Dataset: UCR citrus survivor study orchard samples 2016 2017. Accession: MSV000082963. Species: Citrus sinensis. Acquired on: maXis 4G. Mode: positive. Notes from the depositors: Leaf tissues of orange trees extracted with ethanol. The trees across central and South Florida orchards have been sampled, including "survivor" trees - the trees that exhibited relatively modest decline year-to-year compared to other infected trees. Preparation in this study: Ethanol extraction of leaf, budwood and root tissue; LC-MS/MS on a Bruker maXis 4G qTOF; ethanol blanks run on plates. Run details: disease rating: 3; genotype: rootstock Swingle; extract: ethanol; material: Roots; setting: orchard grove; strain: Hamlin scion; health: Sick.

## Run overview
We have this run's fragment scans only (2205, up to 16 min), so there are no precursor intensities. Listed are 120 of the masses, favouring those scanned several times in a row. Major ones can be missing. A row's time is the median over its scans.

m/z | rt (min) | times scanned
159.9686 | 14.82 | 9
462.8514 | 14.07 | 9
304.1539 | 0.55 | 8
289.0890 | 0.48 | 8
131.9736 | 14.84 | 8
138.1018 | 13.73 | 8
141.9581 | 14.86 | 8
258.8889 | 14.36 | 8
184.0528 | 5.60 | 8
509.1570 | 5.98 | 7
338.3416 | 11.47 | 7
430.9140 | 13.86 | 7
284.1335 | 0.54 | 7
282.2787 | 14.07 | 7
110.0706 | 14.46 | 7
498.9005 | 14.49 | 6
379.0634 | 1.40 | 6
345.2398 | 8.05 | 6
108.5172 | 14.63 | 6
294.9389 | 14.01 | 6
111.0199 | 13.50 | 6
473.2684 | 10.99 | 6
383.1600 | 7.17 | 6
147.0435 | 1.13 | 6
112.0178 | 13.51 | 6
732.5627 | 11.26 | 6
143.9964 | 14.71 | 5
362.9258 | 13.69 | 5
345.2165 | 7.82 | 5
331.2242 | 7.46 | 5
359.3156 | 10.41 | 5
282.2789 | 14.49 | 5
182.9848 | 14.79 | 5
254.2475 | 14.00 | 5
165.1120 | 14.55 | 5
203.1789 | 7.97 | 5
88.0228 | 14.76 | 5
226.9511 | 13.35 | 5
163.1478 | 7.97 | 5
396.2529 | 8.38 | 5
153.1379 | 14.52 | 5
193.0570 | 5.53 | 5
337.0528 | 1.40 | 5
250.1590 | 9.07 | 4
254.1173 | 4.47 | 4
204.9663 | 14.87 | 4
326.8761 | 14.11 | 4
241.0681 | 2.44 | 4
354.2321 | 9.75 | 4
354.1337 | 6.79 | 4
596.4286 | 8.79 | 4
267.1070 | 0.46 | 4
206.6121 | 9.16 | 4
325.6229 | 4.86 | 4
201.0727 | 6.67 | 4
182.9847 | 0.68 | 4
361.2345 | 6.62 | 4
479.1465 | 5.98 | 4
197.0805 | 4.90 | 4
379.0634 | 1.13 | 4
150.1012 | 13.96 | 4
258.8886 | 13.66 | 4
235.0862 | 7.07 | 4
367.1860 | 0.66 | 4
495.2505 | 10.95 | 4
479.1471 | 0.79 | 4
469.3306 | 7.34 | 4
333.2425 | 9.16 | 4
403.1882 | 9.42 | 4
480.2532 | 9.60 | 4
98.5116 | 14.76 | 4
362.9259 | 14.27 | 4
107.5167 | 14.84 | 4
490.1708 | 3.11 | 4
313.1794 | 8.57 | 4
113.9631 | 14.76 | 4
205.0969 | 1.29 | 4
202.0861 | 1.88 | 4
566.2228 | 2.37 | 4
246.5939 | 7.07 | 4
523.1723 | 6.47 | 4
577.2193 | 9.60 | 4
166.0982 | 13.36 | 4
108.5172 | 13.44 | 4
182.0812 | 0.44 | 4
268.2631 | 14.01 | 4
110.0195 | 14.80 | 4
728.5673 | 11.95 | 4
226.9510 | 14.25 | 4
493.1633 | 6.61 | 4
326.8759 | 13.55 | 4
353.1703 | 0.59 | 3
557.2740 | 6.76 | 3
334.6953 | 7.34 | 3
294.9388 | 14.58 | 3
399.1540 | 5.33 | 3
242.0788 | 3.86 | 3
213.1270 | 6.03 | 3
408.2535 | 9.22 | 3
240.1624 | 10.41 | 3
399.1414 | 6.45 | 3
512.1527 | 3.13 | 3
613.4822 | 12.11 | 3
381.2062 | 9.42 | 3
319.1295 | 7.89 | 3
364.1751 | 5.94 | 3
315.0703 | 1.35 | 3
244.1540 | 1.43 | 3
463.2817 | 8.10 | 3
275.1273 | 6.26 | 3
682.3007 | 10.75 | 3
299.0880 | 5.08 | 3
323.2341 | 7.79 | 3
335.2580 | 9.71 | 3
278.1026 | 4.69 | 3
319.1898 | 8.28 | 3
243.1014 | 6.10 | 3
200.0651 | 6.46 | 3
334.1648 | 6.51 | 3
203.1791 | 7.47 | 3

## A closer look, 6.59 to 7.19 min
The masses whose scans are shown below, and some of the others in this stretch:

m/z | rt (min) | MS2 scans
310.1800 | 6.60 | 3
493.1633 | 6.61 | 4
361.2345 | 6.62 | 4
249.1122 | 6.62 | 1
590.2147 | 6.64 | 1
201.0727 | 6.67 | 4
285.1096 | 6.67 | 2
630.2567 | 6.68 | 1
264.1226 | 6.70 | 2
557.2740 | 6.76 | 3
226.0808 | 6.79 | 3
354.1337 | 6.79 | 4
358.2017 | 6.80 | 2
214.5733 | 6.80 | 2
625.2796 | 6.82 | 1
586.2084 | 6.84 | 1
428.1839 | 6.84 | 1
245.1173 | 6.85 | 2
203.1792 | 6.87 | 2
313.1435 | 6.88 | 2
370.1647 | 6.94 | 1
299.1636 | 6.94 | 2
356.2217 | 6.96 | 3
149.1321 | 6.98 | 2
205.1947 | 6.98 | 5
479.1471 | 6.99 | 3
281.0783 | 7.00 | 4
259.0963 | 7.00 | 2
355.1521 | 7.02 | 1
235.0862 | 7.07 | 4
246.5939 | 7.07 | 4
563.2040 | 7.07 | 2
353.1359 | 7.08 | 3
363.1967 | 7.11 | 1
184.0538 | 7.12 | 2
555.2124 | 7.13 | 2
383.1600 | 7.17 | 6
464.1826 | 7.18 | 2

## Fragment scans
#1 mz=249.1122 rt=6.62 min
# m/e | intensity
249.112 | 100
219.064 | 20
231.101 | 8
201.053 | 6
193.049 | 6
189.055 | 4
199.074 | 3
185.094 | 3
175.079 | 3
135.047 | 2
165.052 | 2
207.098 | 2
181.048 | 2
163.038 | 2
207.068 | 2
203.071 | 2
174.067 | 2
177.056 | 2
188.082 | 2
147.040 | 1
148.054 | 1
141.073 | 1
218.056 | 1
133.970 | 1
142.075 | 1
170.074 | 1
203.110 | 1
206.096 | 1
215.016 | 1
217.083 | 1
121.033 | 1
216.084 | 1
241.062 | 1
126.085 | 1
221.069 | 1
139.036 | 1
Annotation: C14H17O4+; most likely C14H16O4 as [M+H]+. No structure assigned.
Peaks:
  163.038: C9H7O3+ (C5H10O lost)
  181.048: C9H9O4+ (C5H8 lost)
  185.094: C13H13O+ (CH2O2 + H2O lost)
  189.055: C11H9O3+ (C3H8O lost)
  193.049: C10H9O4+ (C4H8 lost)
  199.074: C13H11O2+
  201.053: C12H9O3+
  203.071: C12H11O3+ (C2H6O lost)
  219.064: C12H11O4+ (C2H6 lost)
  231.101: C14H15O3+ (H2O lost)
  249.112: C14H17O4+ precursor
Chance of each structure for C14H16O4 [M+H]+:
  C=C(C)C1Cc2c(cc(O)c(C(C)=O)c2OC)O1 (0.19)
  1-(5-hydroxy-7-methoxy-2,2-dimethylchromen-8-yl)ethanone, COc1cc(O)c2c(c1C(C)=O)OC(C)(C)C=C2 (0.10)
  Evodinnol, COc1c2c(cc(O)c1C(C)=O)OC(C)(C)C=C2 (0.06)
  something else (0.65)

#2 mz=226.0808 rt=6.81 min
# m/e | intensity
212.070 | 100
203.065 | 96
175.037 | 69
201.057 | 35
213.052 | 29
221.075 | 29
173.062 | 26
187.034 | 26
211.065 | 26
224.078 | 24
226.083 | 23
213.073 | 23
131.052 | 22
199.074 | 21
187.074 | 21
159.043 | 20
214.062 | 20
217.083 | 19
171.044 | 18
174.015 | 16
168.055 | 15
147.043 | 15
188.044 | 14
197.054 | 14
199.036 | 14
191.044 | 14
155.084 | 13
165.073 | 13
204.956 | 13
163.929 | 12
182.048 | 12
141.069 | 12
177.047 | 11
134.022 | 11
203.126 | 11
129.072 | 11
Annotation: Precursor loses H2O + NH3 to 191.044. No formula scored well. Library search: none.

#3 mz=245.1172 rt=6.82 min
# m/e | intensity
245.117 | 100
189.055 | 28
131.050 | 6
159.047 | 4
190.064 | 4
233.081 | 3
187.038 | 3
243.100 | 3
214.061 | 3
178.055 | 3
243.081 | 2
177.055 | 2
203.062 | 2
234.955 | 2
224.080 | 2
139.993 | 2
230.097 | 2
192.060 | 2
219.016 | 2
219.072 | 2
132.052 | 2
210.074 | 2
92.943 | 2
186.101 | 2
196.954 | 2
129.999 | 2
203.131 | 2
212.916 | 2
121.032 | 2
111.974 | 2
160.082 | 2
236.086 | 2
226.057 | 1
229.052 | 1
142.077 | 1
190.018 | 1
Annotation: C15H17O3+; most likely C15H16O3 as [M+H]+. No structure assigned. Likely class: Coumarins and derivatives.
Peaks:
  177.055: C10H9O3+ (C5H8 lost)
  187.038: C11H7O3+ (C4H10 lost)
  189.055: C11H9O3+ (C4H8 lost)
  245.117: C15H17O3+ precursor
Chance of each structure for C15H16O3 [M+H]+:
  Osthole, COc1ccc2ccc(=O)oc2c1CC=C(C)C (0.24)
  7-methoxy-8-pent-2-enylchromen-2-one, CCC=CCc1c(OC)ccc2ccc(=O)oc12 (0.03)
  something else (0.73)

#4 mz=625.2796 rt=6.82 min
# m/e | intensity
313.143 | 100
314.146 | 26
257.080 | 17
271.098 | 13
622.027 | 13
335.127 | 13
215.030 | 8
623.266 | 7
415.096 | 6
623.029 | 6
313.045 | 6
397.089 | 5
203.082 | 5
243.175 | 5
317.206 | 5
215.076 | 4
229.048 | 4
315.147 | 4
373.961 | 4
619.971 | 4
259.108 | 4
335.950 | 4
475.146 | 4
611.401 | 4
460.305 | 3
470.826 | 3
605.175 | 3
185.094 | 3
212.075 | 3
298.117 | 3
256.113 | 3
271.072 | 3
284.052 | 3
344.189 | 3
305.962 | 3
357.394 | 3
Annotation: Composition C38H41O8+; not identified further.
Peaks:
  215.076: C6H15O8+
  229.048: C13H9O4+
  243.175: C17H23O+
  257.080: C15H13O4+
  313.143: C19H21O4+
  335.127: C21H19O4+
  397.089: C21H17O8+

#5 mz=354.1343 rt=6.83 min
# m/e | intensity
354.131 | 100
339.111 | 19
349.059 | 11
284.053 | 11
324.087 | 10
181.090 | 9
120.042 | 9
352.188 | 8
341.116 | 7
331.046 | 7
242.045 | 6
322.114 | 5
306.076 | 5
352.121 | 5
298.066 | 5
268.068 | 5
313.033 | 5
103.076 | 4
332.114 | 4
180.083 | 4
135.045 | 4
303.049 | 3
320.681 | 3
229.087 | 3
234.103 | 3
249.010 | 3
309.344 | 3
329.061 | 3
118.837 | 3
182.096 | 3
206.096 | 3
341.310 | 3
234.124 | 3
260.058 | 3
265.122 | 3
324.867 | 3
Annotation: Composition C20H20NO5+; not identified further. A better scan would help confirm this.

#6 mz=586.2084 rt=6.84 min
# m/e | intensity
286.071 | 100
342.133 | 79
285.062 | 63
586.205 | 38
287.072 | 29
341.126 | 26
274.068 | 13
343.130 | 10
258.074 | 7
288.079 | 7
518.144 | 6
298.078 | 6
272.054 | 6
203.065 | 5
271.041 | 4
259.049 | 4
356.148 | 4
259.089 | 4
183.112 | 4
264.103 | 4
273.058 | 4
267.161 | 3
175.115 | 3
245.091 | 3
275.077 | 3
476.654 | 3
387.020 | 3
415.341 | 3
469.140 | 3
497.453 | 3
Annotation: C33H32NO9+; most likely C33H31NO9 as [M+H]+. No structure assigned. Likely class: Quinolines and derivatives.
Peaks:
  258.074: C14H12NO4+
  272.054: C14H10NO5+
  286.071: C15H12NO5+
  342.133: C19H20NO5+
  343.130: C23H19O3+
  518.144: C28H24NO9+ (C5H8 lost)
  586.205: C33H32NO9+ precursor

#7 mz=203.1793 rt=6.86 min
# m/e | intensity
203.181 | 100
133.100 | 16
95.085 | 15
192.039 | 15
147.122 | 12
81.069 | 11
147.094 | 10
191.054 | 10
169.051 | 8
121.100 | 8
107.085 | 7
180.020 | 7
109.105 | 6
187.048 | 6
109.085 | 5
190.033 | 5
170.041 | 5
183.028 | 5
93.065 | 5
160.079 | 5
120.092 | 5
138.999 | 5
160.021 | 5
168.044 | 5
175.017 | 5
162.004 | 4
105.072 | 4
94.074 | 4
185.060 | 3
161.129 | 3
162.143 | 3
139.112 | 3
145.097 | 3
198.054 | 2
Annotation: Composition C15H23+; not identified further.

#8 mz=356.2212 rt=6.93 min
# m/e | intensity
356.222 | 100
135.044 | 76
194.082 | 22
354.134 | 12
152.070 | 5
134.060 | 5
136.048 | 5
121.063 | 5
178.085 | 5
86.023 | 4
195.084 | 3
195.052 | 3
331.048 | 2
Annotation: Composition C22H30NO3+; not identified further.
Peaks:
  86.023: C3H4NO2+
  121.063: C8H9O+
  134.060: C8H8NO+
  135.044: C8H7O2+
  152.070: C8H10NO2+
  178.085: C10H12NO2+ (C12H18O lost)
  194.082: C10H12NO3+ (C12H18 lost)
  356.222: C22H30NO3+ precursor

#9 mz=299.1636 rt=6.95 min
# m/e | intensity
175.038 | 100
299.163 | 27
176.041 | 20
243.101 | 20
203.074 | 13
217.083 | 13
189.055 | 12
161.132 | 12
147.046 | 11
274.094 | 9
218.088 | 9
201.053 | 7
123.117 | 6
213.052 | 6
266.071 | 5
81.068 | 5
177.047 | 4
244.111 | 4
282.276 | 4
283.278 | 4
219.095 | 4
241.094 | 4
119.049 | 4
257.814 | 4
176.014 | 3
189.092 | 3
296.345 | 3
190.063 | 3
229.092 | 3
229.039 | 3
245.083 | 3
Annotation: Composition C19H23O3+; not identified further. A better scan would help confirm this.
Peaks:
  123.117: C9H15+ (C10H8O3 lost)
  161.132: C12H17+ (C7H6O3 lost)
  175.038: C10H7O3+ (C9H16 lost)
  189.055: C11H9O3+ (C8H14 lost)
  201.053: C12H9O3+ (C7H14 lost)
  213.052: C13H9O3+ (C6H14 lost)
  243.101: C15H15O3+ (C4H8 lost)
  299.163: C19H23O3+ precursor

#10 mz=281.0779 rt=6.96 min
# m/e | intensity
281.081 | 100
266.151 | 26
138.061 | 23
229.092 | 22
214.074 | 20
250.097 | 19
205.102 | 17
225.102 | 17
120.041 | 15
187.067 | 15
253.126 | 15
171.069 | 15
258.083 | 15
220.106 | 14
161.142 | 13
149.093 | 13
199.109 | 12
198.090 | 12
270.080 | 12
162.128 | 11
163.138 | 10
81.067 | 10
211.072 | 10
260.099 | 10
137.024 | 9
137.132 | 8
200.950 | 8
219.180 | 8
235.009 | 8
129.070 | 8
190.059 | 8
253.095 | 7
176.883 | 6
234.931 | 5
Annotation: By mass alone: 129.070 C10H9+. No formula scored well. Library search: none.

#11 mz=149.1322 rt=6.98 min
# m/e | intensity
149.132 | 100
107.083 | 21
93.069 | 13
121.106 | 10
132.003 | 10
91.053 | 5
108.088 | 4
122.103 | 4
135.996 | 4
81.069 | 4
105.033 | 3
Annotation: Composition C11H17+; not identified further. A better scan would help confirm this.

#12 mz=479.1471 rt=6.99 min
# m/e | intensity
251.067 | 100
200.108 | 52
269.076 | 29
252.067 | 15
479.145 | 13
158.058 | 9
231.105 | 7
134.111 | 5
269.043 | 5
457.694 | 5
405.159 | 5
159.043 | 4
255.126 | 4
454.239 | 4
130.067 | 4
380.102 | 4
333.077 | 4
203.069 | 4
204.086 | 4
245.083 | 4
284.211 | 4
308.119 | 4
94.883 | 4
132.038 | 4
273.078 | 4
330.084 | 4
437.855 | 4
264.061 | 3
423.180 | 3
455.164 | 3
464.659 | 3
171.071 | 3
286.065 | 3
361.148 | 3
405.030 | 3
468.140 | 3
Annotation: Composition C28H24NaO6+; not identified further. A better scan would help confirm this.
Peaks:
  159.043: C10H7O2+
  269.076: C14H14NaO4+
  479.145: C28H24NaO6+ precursor

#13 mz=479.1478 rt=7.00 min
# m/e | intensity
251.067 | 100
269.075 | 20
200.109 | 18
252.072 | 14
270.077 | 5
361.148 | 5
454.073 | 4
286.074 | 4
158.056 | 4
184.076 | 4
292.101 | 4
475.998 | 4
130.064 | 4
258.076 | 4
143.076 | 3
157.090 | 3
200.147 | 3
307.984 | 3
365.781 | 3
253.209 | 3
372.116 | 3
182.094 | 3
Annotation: Composition C28H24NaO6+; not identified further. A better scan would help confirm this.
Peaks:
  251.067: C14H12NaO3+
  269.075: C14H14NaO4+

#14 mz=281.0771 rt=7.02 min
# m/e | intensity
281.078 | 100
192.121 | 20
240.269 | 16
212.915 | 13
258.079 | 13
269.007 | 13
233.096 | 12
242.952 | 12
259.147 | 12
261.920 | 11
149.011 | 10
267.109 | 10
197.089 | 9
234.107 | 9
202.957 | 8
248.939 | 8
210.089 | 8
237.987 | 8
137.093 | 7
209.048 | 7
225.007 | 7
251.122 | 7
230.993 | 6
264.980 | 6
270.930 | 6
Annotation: Composition C15H14NaO4+; not identified further. Another ion of the same compound would help confirm this.

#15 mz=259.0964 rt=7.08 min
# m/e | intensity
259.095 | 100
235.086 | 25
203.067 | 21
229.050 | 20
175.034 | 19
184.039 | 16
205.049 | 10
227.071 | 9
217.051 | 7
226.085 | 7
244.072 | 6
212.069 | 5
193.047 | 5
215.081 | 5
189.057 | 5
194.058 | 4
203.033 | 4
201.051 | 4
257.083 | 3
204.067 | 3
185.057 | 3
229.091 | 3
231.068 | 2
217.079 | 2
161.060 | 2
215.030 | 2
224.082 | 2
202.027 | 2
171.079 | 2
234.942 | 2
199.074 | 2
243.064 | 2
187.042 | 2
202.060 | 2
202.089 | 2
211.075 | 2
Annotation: C15H15O4+; most likely C15H14O4 as [M+H]+. No structure assigned.

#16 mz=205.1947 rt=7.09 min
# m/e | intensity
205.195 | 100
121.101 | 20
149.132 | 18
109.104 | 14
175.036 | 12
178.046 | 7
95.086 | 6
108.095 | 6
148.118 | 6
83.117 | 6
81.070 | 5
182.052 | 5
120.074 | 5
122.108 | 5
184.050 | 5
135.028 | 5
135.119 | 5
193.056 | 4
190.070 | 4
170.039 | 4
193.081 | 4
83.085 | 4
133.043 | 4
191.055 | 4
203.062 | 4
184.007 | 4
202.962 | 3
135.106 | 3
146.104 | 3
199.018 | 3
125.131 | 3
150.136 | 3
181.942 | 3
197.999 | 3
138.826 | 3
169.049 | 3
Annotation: Composition C15H25+; not identified further.

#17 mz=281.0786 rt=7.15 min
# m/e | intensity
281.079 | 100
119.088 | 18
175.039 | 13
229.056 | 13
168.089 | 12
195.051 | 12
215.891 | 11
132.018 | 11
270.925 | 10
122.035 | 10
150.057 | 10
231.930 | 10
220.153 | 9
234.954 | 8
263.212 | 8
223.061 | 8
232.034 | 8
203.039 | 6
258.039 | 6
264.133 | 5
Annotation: Composition C15H14NaO4+; not identified further. Another ion of the same compound would help confirm this.

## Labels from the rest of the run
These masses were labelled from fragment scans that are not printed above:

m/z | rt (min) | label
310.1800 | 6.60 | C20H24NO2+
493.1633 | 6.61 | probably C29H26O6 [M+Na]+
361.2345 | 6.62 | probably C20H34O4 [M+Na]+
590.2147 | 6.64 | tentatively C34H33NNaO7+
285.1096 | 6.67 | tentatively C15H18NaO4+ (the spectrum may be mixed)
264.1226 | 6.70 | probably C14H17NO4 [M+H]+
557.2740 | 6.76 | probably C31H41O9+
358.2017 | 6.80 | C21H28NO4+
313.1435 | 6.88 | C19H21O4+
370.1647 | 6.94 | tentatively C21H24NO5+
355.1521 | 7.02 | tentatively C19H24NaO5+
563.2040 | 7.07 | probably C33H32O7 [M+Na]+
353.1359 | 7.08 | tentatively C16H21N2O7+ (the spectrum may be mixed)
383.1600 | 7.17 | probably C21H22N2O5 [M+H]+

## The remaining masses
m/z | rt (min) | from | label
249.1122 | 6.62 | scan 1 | probably C14H16O4 [M+H]+
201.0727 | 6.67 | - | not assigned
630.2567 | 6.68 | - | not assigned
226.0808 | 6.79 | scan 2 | not assigned
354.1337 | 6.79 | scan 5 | probably C20H20NO5+
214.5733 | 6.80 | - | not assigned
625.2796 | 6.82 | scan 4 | C38H41O8+
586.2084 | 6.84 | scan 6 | probably C33H31NO9 [M+H]+
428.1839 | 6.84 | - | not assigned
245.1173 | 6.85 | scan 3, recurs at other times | probably C15H16O3 [M+H]+ (perhaps background, or a peak's tail)
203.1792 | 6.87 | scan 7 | probably C15H23+
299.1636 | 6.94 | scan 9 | probably C19H23O3+
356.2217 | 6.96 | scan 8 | C22H30NO3+
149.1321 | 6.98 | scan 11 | probably C11H17+
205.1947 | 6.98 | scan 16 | probably C15H25+
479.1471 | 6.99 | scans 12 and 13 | probably C28H24NaO6+
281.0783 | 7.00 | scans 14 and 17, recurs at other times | probably C15H14NaO4+ (perhaps background, or a peak's tail)
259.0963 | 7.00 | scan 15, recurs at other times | probably C15H14O4 [M+H]+ (perhaps background, or a peak's tail)
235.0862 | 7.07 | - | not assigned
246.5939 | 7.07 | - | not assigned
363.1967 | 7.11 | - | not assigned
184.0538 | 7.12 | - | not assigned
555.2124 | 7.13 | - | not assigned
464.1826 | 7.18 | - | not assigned